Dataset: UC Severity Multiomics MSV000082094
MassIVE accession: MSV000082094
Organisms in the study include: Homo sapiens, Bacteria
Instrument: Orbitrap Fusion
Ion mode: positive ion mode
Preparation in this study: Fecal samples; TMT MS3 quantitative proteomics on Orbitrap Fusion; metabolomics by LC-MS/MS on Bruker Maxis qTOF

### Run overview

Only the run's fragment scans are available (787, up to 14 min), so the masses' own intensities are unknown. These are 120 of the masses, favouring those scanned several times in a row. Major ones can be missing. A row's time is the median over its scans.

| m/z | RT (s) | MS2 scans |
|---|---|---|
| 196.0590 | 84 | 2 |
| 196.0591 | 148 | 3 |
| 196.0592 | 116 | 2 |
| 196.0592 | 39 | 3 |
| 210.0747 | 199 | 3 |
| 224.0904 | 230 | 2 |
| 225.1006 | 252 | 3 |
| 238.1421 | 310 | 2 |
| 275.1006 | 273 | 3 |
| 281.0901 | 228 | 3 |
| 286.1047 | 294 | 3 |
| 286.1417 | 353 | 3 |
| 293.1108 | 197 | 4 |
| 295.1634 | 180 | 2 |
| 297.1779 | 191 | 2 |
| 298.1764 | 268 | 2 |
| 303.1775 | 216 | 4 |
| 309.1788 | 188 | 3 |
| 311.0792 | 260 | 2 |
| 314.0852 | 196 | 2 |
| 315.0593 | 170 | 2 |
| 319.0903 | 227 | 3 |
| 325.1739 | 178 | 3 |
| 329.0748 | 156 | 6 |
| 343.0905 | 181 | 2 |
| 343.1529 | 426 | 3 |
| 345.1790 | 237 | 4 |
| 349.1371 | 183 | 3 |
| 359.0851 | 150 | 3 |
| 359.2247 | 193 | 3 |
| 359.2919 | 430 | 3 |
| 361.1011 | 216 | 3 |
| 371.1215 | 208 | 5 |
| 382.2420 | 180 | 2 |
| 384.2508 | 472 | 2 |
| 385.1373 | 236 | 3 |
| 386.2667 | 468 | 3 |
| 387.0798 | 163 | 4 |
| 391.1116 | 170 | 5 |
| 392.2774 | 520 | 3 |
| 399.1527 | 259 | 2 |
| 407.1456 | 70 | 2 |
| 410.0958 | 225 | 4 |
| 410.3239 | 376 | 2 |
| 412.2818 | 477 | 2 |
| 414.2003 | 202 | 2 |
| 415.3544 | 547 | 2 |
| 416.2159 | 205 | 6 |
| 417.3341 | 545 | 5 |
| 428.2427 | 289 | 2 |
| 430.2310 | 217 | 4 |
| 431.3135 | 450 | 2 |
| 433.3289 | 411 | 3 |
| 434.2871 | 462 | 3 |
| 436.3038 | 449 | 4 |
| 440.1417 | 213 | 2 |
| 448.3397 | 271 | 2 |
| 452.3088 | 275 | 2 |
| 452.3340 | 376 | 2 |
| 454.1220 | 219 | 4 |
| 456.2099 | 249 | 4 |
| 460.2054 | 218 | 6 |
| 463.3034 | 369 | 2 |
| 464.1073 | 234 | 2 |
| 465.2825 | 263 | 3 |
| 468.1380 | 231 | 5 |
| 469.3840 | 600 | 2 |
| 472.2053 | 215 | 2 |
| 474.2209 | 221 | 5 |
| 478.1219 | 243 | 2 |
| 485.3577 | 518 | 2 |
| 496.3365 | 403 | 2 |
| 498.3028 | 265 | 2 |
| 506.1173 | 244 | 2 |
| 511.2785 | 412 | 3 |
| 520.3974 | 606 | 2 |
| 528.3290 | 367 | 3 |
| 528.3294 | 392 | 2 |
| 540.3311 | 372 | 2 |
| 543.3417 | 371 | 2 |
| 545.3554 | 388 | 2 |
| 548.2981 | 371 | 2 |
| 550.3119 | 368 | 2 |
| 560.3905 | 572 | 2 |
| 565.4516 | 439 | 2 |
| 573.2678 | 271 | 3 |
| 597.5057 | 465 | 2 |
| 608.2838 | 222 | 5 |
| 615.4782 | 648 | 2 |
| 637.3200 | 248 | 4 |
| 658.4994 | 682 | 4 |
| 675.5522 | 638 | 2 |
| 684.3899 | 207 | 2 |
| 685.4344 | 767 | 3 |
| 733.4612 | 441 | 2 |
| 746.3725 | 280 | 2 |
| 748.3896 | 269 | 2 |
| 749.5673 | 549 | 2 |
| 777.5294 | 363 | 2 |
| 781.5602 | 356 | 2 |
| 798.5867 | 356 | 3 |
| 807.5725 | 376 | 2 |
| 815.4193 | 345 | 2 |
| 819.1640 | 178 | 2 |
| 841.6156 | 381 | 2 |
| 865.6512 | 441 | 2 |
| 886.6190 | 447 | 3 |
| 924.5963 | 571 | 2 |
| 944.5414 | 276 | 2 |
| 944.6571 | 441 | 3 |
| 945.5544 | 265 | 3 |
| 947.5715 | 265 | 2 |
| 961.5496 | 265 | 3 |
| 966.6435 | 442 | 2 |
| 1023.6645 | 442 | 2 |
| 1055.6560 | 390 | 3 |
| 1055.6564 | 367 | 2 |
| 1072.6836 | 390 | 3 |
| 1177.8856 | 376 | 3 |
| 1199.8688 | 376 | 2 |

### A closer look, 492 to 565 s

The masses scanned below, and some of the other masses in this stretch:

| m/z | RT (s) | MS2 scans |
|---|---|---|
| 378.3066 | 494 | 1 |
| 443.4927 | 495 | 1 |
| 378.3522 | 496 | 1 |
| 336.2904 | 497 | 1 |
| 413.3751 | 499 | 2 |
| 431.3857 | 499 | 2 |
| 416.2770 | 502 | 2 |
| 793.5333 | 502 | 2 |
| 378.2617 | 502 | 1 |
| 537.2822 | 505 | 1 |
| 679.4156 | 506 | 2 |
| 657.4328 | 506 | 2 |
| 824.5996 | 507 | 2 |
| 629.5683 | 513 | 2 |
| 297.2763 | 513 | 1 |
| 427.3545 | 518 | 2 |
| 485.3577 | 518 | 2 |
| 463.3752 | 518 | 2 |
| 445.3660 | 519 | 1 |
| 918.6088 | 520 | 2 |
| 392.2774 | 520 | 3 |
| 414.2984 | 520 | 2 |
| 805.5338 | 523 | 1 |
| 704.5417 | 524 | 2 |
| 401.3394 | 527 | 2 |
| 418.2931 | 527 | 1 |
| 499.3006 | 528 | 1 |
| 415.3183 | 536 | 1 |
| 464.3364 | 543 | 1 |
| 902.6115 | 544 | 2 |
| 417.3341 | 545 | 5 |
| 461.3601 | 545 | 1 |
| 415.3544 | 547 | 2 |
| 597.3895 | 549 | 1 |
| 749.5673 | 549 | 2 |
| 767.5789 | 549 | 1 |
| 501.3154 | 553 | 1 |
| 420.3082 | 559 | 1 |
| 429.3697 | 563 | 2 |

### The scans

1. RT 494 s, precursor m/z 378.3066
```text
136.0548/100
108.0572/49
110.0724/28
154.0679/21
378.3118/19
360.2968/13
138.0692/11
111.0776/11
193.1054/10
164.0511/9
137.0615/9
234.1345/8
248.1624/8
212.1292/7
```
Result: Mass differences fit H2O to 360.2968.

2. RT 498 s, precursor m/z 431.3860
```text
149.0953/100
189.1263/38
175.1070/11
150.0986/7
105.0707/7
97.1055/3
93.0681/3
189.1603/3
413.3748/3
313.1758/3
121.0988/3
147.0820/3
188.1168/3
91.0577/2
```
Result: Ion formula probably C29H51O2+. This ion alone may not settle the call. (p = 0.72).
Peak formulas, by exact mass: 189.1263 C13H17O+ | 149.0953 C10H13O+

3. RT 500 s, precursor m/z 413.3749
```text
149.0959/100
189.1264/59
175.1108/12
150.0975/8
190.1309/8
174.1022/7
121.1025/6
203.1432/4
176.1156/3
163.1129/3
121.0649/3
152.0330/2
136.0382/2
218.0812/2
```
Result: [M+H-H2O]+ of C29H50O2; a weak lead is alpha-Tocopherol, Cc1c(C)c2c(c(C)c1O)CCC(C)(CCCC(C)CCCC(C)CCCC(C)C)O2 or something close to it. (p = 0.60).
Peak formulas, by exact mass: 203.1432 C14H19O+ | 189.1264 C13H17O+ | 175.1108 C12H15O+ | 149.0959 C10H13O+

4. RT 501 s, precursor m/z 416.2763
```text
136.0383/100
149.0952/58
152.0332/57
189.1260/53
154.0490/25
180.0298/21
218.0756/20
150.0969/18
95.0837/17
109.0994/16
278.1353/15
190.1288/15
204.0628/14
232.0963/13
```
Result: Likely formula C25H37NO4 ([M+H]+, ion C25H38NO4+). This scan alone may not settle the call. (p = 0.88).
Peak formulas, by exact mass: 232.0963 C13H14NO3+ loss of C12H24O | 189.1260 C13H17O+ | 154.0490 C7H8NO3+ | 152.0332 C7H6NO3+ | 149.0952 C10H13O+ | 136.0383 C7H6NO2+

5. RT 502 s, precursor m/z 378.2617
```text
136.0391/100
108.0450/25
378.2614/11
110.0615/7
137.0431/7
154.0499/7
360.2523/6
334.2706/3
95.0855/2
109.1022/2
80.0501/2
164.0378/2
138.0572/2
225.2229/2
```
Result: Likely formula C22H35NO4 ([M+H]+, ion C22H36NO4+). This scan alone may not settle the call. (p = 0.70).
Peak formulas, by exact mass: 378.2614 C22H36NO4+ (precursor) | 360.2523 C22H34NO3+ loss of H2O | 154.0499 C7H8NO3+ | 136.0391 C7H6NO2+ | 108.0450 C6H6NO+

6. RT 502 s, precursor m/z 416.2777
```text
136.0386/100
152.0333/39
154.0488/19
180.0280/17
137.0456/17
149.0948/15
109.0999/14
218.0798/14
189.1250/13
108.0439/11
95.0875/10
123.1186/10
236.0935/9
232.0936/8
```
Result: Likely formula C25H37NO4 ([M+H]+, ion C25H38NO4+). (p = 0.82). Likely class: Benzene and substituted derivatives. This scan alone may not settle the call.
Peak formulas, by exact mass: 218.0798 C12H12NO3+ loss of C13H26O | 180.0280 C8H6NO4+ | 154.0488 C7H8NO3+ | 152.0333 C7H6NO3+ | 149.0948 C10H13O+ | 136.0386 C7H6NO2+ | 109.0999 C8H13+ | 108.0439 C6H6NO+

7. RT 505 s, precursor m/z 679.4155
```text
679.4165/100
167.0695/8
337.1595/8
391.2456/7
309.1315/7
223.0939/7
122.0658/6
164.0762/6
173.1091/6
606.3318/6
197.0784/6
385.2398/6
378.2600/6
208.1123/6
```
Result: Ion formula probably C39H60NaO8+. This ion alone may not settle the call.

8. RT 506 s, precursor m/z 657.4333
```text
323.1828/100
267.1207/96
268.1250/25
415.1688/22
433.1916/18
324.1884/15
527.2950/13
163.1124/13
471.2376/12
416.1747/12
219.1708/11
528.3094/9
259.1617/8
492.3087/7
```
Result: Ion formula probably C39H61O8+. This ion alone may not settle the call.

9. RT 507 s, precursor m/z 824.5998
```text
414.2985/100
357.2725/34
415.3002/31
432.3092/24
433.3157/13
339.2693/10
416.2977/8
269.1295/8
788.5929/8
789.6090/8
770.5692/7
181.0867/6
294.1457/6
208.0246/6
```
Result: Ion formula probably C50H82NO8+. (p = 0.56).
Peak formulas, by exact mass: 770.5692 C50H76NO5+ loss of 3 H2O | 433.3157 C23H45O7+ | 432.3092 C26H42NO4+ | 414.2985 C26H40NO3+

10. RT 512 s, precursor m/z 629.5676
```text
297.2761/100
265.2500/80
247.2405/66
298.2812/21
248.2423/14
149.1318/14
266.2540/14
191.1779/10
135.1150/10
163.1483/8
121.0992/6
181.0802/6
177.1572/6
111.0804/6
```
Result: Low-mass fragments fit 163.1483 C12H19+, 149.1318 C11H17+, 111.0804 C7H11O+.

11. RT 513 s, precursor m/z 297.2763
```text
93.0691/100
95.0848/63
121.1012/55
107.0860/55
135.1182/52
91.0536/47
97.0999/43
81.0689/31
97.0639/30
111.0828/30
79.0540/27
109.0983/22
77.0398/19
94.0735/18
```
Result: Composition C19H37O2+; not identified further. (p = 1.00). Likely class: Fatty Acyls.
Peak formulas, by exact mass: 121.1012 C9H13+ | 107.0860 C8H11+ | 97.0639 C6H9O+ | 95.0848 C7H11+ | 93.0691 C7H9+ | 91.0536 C7H7+ | 81.0689 C6H9+ | 79.0540 C6H7+

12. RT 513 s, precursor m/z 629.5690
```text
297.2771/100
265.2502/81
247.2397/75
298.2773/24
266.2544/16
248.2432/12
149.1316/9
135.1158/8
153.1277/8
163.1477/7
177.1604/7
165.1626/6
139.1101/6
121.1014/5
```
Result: Low-mass fragments fit 163.1477 C12H19+, 149.1316 C11H17+, 135.1158 C10H15+, 121.1014 C9H13+.

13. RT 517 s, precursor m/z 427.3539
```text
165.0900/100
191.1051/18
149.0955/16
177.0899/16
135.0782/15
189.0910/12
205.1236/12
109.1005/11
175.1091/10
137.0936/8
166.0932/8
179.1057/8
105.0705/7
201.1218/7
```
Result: Likely formula C29H46O2 ([M+H]+, ion C29H47O2+). This scan alone may not settle the call. (p = 0.72).
Peak formulas, by exact mass: 191.1051 C12H15O2+ | 189.0910 C12H13O2+ | 179.1057 C11H15O2+ | 177.0899 C11H13O2+ | 165.0900 C10H13O2+ | 149.0955 C10H13O+ | 109.1005 C8H13+ | 105.0705 C8H9+

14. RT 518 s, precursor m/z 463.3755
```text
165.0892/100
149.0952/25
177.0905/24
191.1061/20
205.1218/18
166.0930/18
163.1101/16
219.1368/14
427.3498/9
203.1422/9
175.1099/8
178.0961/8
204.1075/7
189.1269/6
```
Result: Likely formula C29H50O4 ([M+H]+, ion C29H51O4+). Much of the strong signal is not assigned to this ion.

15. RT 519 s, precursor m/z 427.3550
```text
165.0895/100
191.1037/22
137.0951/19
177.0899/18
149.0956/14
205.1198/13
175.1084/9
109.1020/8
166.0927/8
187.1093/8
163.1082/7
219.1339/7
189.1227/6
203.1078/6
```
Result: Elutes with scan 14, and the two masses fit one molecule, C29H50O4, as [M+H]+ there and [M+H-2H2O]+ here. So this ion is probably C29H47O2+.

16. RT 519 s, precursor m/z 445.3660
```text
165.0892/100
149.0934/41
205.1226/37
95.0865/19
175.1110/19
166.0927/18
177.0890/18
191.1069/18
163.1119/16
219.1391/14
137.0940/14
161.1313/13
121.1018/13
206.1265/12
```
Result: Comes out with scan 14, and together they fit one molecule, C29H50O4, as [M+H]+ there and [M+H-H2O]+ here. So this ion is probably C29H49O3+.

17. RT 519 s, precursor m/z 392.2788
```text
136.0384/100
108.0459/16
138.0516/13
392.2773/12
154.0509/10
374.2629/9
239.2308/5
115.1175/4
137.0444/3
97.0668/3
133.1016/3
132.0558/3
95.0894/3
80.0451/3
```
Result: Ion formula probably C23H38NO4+. This scan alone may not settle the call. (p = 0.75).
Peak formulas, by exact mass: 392.2773 C23H38NO4+ (precursor) | 136.0384 C7H6NO2+

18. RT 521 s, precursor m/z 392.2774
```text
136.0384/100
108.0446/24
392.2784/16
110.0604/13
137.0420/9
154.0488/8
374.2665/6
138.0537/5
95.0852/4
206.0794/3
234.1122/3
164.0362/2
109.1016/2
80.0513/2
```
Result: Composition C23H38NO4+; not identified further. (p = 1.00).
Peak formulas, by exact mass: 392.2784 C23H38NO4+ (precursor) | 374.2665 C23H36NO3+ loss of H2O | 154.0488 C7H8NO3+ | 138.0537 C7H8NO2+ | 136.0384 C7H6NO2+ | 110.0604 C6H8NO+ | 108.0446 C6H6NO+

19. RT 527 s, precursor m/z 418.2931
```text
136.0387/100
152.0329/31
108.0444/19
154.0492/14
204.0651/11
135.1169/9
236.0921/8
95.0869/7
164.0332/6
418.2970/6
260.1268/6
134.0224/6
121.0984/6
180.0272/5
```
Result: Tentatively the lipid FA 18:1 amide of 5-aminosalicylic acid (C25H39NO4, [M+H]+). (p = 0.51).
Peak formulas, by exact mass: 418.2970 C25H40NO4+ (precursor) | 260.1268 C15H18NO3+ loss of C10H22O | 204.0651 C11H10NO3+ | 164.0332 C8H6NO3+ | 154.0492 C7H8NO3+ | 152.0329 C7H6NO3+ | 136.0387 C7H6NO2+ | 135.1169 C10H15+ | 134.0224 C7H4NO2+ | 108.0444 C6H6NO+

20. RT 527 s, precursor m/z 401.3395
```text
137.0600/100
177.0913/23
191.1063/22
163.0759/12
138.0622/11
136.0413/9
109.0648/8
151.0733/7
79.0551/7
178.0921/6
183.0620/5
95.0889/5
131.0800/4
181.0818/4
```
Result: Ion formula probably C27H45O2+. This scan alone may not settle the call. (p = 0.88).
Candidates for C27H44O2 [M+H]+, with the chance of each: CC(=CCCC1(C)CCc2cc(O)cc(C)c2O1)CCCC(C)CCCC(C)C 35% | 2,8-dimethyl-2-(2,8,12-trimethyltridecyl)chromen-6-ol, Cc1cc(O)cc2c1OC(C)(CC(C)CCCCCC(C)CCCC(C)C)C=C2 3% | something else 62%
Peak formulas, by exact mass: 191.1063 C12H15O2+ | 177.0913 C11H13O2+ | 137.0600 C8H9O2+ | 109.0648 C7H9O+

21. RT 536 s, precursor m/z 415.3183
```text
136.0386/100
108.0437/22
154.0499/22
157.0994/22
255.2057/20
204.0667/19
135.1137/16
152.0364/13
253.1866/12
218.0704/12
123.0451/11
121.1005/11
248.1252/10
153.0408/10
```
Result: Low-mass fragments fit 154.0499 C7H8NO3+, 121.1005 C9H13+.

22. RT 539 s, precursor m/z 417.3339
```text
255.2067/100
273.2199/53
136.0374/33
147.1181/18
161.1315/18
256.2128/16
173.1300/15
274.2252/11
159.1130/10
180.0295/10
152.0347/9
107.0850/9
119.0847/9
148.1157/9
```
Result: Composition C27H45O3+; not identified further. This scan alone may not settle the call. Much of the strong signal is not assigned to this ion.

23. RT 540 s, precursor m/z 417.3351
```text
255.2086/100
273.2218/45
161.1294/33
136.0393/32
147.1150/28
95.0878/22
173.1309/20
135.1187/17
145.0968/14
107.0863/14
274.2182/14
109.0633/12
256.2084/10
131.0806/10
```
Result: Ion formula probably C27H45O3+. This scan alone may not settle the call.

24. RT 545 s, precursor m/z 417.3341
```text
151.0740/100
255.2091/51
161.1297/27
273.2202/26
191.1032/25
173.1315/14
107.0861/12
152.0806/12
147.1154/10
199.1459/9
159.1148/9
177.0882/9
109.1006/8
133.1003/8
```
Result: Composition C27H45O3+; not identified further. This scan alone may not settle the call. (p = 0.92).
Candidates for C27H44O3 [M+H]+, with the chance of each: CC1=C(CCC(C)CO)OC2CC3C4CCC5CC(O)CCC5(C)C4CCC3(C)C12 12% | Tigogenin, CC1CCC2(OC1)OC1CC3C4CCC5CC(O)CCC5(C)C4CCC3(C)C1C2C 9% | CC1CCC2(OC1)OC1CC3C4CCC5CCC(O)CC5(C)C4CCC3(C)C1C2C 3% | CC1CCC2(OC1)OC1CC3C4CCC5CCCCC5(C)C4CC(O)C3(C)C1C2C 3% | something else 73%
Peak formulas, by exact mass: 273.2202 C19H29O+ loss of C8H16O2 | 255.2091 C19H27+ loss of C8H18O3 | 173.1315 C13H17+ | 151.0740 C9H11O2+ | 133.1003 C10H13+ | 109.1006 C8H13+ | 107.0861 C8H11+

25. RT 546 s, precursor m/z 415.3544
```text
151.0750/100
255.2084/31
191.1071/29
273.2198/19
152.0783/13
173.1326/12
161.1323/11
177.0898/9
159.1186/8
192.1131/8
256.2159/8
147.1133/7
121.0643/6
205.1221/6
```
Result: Low-mass fragments fit 173.1326 C13H17+, 161.1323 C12H17+, 121.0643 C8H9O+.

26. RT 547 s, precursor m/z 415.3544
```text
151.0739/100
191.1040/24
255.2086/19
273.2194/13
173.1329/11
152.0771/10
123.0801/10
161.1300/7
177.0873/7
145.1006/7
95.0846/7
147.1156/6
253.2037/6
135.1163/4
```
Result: Low-mass fragments fit 145.1006 C11H13+, 123.0801 C8H11O+, 95.0846 C7H11+.

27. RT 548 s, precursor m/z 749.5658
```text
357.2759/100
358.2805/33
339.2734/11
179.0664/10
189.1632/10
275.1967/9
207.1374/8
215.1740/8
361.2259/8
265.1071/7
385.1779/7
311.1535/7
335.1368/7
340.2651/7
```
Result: Ion formula probably C48H77O6+. This ion alone may not settle the call.

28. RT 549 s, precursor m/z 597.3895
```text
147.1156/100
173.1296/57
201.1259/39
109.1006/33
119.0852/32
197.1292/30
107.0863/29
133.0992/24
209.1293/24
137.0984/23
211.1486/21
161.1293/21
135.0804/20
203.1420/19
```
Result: Low-mass fragments fit 135.0804 C9H11O+, 119.0852 C9H11+, 109.1006 C8H13+.

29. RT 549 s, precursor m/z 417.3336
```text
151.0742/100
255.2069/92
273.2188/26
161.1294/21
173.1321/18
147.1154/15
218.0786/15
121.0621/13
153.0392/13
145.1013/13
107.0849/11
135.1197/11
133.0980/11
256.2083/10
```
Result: Composition C27H45O3+; not identified further. Much of the strong signal is not assigned to this ion.

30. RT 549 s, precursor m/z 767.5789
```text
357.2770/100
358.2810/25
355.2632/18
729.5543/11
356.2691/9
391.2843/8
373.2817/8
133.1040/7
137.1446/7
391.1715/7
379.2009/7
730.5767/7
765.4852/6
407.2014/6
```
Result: Ion formula probably C48H79O7+. (p = 0.58). Likely class: Steroids and steroid derivatives.
Candidates for C48H78O7 [M+H]+, with the chance of each: CC(CCC(=O)OC1CCC2(C)C(C1)CC(O)C1C2CCC2(C)C(C(C)CCC(=O)O)CCC12)C1CCC2C3C(O)CC4CC(O)CCC4(C)C3CCC12C 10% | something else 90%
Peak formulas, by exact mass: 391.2843 C24H39O4+ | 357.2770 C24H37O2+ | 355.2632 C24H35O2+

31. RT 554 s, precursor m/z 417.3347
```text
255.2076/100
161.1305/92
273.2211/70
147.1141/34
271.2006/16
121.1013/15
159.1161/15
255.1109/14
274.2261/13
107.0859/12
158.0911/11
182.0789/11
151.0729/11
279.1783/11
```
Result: Ion formula probably C27H45O3+. This scan alone may not settle the call. Much of the strong signal is not assigned to this ion.

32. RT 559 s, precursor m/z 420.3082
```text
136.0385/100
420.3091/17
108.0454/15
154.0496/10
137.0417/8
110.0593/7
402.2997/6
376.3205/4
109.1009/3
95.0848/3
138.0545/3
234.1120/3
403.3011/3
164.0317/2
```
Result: Composition C25H42NO4+; not identified further. (p = 1.00). Likely class: Benzene and substituted derivatives.
Peak formulas, by exact mass: 420.3091 C25H42NO4+ (precursor) | 402.2997 C25H40NO3+ loss of H2O | 154.0496 C7H8NO3+ | 136.0385 C7H6NO2+ | 110.0593 C6H8NO+

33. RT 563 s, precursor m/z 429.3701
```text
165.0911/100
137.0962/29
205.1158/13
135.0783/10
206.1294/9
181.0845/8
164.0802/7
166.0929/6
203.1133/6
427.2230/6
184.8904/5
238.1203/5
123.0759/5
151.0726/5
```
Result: Formula candidates: C29H49O2+ 0.41. Low-mass fragments fit 165.0911 C10H13O2+, 137.0962 C9H13O+.

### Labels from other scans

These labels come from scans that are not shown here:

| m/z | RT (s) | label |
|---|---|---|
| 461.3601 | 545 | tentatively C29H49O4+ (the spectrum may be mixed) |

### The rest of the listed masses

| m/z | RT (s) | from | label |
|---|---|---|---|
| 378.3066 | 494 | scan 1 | not assigned |
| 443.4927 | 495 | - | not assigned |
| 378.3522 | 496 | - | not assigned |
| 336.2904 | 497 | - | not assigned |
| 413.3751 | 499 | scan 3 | tentatively alpha-Tocopherol or an isomer, C29H50O2 [M+H-H2O]+ |
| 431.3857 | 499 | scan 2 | tentatively C29H51O2+ |
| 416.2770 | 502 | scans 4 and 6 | probably C25H37NO4 [M+H]+ |
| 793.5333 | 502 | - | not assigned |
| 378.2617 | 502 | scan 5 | probably C22H35NO4 [M+H]+ |
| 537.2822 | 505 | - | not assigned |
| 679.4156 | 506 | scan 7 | tentatively C39H60NaO8+ |
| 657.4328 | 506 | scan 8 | tentatively C39H61O8+ |
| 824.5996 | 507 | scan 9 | tentatively C50H82NO8+ |
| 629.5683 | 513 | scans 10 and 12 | not assigned |
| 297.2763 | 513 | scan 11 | C19H37O2+ |
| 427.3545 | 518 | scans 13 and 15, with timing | probably [M+H-2H2O]+ of the molecule that gives 463.3752 (C29H50O4) |
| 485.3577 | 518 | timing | probably [M+Na]+ of the molecule that gives 463.3752 (C29H50O4) |
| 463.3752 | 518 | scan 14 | probably C29H50O4 [M+H]+ (the spectrum may be mixed) |
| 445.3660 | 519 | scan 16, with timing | probably [M+H-H2O]+ of the molecule that gives 463.3752 (C29H50O4) |
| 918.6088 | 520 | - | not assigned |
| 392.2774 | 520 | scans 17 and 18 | tentatively C23H38NO4+ |
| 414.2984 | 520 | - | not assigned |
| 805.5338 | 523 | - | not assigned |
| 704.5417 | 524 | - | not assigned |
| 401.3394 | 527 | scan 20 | tentatively C27H45O2+ |
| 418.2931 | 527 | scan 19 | tentatively FA 18:1 amide of 5-aminosalicylic acid, C25H39NO4 [M+H]+ |
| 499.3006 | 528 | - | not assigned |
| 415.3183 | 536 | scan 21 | not assigned |
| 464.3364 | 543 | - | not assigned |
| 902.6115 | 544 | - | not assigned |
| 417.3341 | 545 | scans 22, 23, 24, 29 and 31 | probably C27H45O3+ (the spectrum may be mixed) |
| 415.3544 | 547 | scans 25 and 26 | not assigned |
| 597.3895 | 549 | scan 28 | not assigned |
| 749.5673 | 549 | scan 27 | tentatively C48H77O6+ |
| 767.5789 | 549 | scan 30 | tentatively C48H79O7+ |
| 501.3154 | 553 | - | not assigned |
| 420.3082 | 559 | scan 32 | C25H42NO4+ |
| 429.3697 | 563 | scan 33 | not assigned |

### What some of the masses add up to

- At 518 s, 4 masses probably come from one molecule, C29H50O4: 463.3752 [M+H]+, 485.3577 [M+Na]+, 445.3660 [M+H-H2O]+ and 427.3545 [M+H-2H2O]+.